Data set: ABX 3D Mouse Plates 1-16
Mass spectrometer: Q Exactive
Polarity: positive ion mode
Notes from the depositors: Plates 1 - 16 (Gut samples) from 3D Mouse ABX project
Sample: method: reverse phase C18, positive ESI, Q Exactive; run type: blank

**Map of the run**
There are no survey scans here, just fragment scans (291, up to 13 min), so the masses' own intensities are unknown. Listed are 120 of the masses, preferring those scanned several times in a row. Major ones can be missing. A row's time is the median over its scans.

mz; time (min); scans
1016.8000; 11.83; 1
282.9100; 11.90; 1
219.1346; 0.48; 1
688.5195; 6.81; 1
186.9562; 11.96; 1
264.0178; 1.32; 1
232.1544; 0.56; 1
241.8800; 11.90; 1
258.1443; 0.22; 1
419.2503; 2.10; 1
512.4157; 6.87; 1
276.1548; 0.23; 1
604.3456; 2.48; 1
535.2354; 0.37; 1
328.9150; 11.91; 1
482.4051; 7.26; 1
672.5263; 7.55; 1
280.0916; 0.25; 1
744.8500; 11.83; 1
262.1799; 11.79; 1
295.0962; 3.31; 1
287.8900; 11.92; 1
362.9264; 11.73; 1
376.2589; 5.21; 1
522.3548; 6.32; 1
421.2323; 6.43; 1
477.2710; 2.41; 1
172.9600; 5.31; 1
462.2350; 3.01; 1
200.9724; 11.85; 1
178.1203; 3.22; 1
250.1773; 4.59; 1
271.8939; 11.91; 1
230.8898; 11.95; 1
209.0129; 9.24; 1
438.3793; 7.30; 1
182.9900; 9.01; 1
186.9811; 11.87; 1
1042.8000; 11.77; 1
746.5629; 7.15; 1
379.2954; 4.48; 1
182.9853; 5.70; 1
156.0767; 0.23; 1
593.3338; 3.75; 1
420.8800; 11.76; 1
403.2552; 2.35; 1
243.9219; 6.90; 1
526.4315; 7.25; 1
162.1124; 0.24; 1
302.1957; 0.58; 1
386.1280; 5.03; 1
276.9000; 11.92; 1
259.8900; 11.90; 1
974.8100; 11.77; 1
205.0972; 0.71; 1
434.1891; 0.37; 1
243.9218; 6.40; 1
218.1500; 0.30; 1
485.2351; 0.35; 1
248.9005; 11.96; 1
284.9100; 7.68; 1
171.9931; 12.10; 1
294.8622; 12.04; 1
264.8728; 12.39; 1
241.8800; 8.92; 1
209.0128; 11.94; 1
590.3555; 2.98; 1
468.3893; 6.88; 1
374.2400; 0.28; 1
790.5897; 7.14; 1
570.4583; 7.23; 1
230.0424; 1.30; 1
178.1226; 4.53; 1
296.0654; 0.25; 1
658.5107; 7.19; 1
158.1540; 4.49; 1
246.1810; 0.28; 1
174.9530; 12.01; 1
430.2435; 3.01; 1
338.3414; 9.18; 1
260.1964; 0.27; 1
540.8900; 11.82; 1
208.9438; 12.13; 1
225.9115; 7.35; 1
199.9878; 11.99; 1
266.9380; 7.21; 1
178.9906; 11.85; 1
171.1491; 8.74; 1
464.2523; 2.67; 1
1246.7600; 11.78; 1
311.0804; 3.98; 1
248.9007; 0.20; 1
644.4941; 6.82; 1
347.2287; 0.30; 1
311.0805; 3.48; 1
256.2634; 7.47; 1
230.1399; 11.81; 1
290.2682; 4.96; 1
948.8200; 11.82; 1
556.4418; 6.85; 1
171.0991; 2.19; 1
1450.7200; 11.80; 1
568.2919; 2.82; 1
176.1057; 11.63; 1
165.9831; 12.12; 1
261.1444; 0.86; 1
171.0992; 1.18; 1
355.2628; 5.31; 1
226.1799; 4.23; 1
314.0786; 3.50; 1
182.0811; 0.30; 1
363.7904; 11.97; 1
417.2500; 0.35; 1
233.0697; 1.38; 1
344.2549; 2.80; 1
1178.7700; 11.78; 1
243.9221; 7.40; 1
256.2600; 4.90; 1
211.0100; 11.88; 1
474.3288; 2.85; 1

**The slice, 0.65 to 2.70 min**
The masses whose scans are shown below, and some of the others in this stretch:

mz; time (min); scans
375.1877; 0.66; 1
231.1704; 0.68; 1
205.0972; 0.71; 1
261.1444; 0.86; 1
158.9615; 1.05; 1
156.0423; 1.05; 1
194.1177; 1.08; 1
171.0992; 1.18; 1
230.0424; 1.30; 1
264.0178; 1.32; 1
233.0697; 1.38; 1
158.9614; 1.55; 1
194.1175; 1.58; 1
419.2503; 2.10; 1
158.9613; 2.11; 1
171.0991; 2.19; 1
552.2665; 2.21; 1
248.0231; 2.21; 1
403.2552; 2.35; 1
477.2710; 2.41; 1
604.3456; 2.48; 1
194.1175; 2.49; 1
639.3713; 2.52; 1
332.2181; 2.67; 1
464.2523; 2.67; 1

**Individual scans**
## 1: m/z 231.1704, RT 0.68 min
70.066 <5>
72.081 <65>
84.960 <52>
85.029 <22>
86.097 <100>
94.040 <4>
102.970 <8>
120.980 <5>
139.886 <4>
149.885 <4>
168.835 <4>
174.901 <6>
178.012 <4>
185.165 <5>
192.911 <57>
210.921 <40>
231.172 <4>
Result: C11H23N2O3+; most likely C11H22N2O3 as [M+H]+. No structure assigned. Confidence 0.91. Class: Carboxylic acids and derivatives. A better scan would help confirm this.
Assigned peaks: 70.066 C4H8N+; 72.081 C4H10N+; 85.029 C4H5O2+; 86.097 C5H12N+; 185.165 C10H21N2O+ (loss of CH2O2); 231.172 C11H23N2O3+ precursor

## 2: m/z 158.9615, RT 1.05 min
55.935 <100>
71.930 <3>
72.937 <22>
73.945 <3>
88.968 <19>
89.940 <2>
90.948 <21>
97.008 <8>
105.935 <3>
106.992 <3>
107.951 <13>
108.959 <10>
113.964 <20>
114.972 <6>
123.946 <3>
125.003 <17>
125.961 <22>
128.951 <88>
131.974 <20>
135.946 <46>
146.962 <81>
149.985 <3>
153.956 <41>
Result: Likely salt cluster ion. Confidence 0.80.

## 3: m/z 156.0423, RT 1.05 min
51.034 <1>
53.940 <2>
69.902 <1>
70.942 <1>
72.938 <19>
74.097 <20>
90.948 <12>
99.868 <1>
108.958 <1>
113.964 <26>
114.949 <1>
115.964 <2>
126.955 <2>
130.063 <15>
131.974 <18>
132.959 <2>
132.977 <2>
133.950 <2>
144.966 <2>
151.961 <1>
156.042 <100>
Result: Likely inorganic or metal-containing ion. A better scan would help confirm this. Confidence 0.78.

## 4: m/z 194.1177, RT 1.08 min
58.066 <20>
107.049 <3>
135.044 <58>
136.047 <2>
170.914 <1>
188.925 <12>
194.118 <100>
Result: Tentatively (4-carboxyphenyl)methyl-trimethylazanium, C[N+](C)(C)Cc1ccc(C(=O)O)cc1 (C11H16NO2, [M]+). Confidence 0.57.
Assigned peaks: 58.066 C3H8N+; 107.049 C7H7O+ (loss of C4H9NO); 135.044 C8H7O2+ (loss of C3H9N); 194.118 C11H16NO2+ precursor
Structure candidates for C11H16NO2 [M]+, most likely first: (4-carboxyphenyl)methyl-trimethylazanium, C[N+](C)(C)Cc1ccc(C(=O)O)cc1: 0.57; (3-carboxyphenyl)methyl-trimethylazanium, C[N+](C)(C)Cc1cccc(C(=O)O)c1: 0.06; not listed: 0.37

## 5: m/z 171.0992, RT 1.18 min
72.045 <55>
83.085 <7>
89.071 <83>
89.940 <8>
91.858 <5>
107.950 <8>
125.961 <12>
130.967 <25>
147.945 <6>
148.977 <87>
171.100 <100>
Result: Unknown.

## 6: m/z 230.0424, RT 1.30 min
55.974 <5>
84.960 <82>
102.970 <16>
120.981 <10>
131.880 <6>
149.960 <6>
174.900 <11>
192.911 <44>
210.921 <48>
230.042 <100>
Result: Likely inorganic or metal-containing ion. Confidence 0.80.

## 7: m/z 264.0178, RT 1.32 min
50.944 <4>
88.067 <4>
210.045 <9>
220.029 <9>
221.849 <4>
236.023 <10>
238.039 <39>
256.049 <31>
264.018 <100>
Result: Likely metal adduct ion. Confidence 0.68.

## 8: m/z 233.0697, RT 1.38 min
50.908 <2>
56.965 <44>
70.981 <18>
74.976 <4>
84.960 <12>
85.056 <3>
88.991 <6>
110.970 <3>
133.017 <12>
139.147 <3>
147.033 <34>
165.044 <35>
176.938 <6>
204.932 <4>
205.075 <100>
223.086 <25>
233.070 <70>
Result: Likely calcium adduct ion: CaC8H17O5+. Confidence 0.78.

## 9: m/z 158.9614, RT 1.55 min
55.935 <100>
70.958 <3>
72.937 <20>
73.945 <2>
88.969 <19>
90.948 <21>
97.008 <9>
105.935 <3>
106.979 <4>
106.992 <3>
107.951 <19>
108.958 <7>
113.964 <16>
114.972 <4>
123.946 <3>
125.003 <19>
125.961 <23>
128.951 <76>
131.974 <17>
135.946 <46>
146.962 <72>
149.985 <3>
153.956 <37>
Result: Likely salt cluster ion. Confidence 0.80.

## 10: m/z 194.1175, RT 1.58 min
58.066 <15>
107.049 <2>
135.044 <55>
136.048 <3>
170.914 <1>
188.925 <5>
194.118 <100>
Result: Tentatively (4-carboxyphenyl)methyl-trimethylazanium, C[N+](C)(C)Cc1ccc(C(=O)O)cc1 (C11H16NO2, [M]+). Confidence 0.57.
Assigned peaks: 58.066 C3H8N+; 135.044 C8H7O2+ (loss of C3H9N); 194.118 C11H16NO2+ precursor
Structure candidates for C11H16NO2 [M]+, most likely first: (4-carboxyphenyl)methyl-trimethylazanium, C[N+](C)(C)Cc1ccc(C(=O)O)cc1: 0.57; (3-carboxyphenyl)methyl-trimethylazanium, C[N+](C)(C)Cc1cccc(C(=O)O)c1: 0.06; not listed: 0.37

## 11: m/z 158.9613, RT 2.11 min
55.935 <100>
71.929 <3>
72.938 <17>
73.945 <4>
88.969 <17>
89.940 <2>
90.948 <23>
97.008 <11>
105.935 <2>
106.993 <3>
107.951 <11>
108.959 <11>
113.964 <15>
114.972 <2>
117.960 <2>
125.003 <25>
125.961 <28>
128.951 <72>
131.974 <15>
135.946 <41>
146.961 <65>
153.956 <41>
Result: Likely salt cluster ion. Confidence 0.80.

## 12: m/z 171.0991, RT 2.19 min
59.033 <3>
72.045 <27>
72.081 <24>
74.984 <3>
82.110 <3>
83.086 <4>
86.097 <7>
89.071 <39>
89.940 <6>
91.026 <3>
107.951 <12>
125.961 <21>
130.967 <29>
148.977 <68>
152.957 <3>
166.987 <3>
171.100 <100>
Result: No confident match or formula.

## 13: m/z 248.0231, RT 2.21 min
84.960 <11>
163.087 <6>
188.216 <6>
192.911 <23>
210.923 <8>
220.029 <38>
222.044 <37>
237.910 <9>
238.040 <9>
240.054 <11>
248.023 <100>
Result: Likely metal adduct ion. Confidence 0.53.

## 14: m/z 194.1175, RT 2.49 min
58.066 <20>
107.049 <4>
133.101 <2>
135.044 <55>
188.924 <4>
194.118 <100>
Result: Tentatively (4-carboxyphenyl)methyl-trimethylazanium, C[N+](C)(C)Cc1ccc(C(=O)O)cc1 (C11H16NO2, [M]+). Confidence 0.58.
Assigned peaks: 58.066 C3H8N+; 107.049 C7H7O+ (loss of C4H9NO); 135.044 C8H7O2+ (loss of C3H9N); 194.118 C11H16NO2+ precursor
Structure candidates for C11H16NO2 [M]+, most likely first: (4-carboxyphenyl)methyl-trimethylazanium, C[N+](C)(C)Cc1ccc(C(=O)O)cc1: 0.58; (3-carboxyphenyl)methyl-trimethylazanium, C[N+](C)(C)Cc1cccc(C(=O)O)c1: 0.06; not listed: 0.36

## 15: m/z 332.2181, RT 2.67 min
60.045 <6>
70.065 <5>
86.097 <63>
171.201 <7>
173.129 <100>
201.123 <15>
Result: C15H30N3O5+; most likely C15H29N3O5 as [M+H]+. No structure assigned. Confidence 0.98. Class: Carboxylic acids and derivatives.
Assigned peaks: 60.045 C2H6NO+; 70.065 C4H8N+; 86.097 C5H12N+; 173.129 C8H17N2O2+; 201.123 C9H17N2O3+
Structure candidates for C15H29N3O5 [M+H]+, most likely first: Ser-Ile-Ile, CCC(C)C(NC(=O)C(NC(=O)C(N)CO)C(C)CC)C(=O)O: 0.16; Ser-Ile-Leu, CCC(C)C(NC(=O)C(N)CO)C(=O)NC(CC(C)C)C(=O)O: 0.10; Ser-Leu-Leu, CC(C)CC(NC(=O)C(CC(C)C)NC(=O)C(N)CO)C(=O)O: 0.04; Ser-Leu-Ile, CCC(C)C(NC(=O)C(CC(C)C)NC(=O)C(N)CO)C(=O)O: 0.04; not listed: 0.66

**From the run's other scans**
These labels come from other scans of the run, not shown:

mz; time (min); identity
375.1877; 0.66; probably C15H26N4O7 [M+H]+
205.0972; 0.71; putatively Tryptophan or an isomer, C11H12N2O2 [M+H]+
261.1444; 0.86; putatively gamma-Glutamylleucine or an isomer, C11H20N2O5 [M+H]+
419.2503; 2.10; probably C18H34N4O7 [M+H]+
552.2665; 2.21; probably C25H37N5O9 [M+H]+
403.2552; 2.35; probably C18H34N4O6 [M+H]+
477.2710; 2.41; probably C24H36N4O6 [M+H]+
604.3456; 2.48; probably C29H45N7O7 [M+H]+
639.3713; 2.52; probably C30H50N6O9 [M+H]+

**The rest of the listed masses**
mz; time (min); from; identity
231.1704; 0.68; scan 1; probably C11H22N2O3 [M+H]+
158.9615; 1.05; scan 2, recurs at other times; probably a salt cluster ion (perhaps background, or a peak's tail)
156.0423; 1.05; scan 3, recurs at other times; probably an inorganic or metal-containing ion (perhaps background, or a peak's tail)
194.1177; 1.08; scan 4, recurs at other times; tentatively (4-carboxyphenyl)methyl-trimethylazanium, C11H16NO2 [M]+, usually a lab contaminant (perhaps background, or a peak's tail)
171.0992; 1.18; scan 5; not assigned
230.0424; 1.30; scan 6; probably an inorganic or metal-containing ion
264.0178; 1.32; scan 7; probably a metal adduct ion
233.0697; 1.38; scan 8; probably a calcium adduct ion
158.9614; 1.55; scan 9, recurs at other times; probably a salt cluster ion (perhaps background, or a peak's tail)
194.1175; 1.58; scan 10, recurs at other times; tentatively (4-carboxyphenyl)methyl-trimethylazanium, C11H16NO2 [M]+, usually a lab contaminant (perhaps background, or a peak's tail)
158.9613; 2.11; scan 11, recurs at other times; probably a salt cluster ion (perhaps background, or a peak's tail)
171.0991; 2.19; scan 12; not assigned
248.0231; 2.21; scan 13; probably a metal adduct ion
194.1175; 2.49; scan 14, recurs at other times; tentatively (4-carboxyphenyl)methyl-trimethylazanium, C11H16NO2 [M]+, usually a lab contaminant (perhaps background, or a peak's tail)
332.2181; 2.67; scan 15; probably C15H29N3O5 [M+H]+
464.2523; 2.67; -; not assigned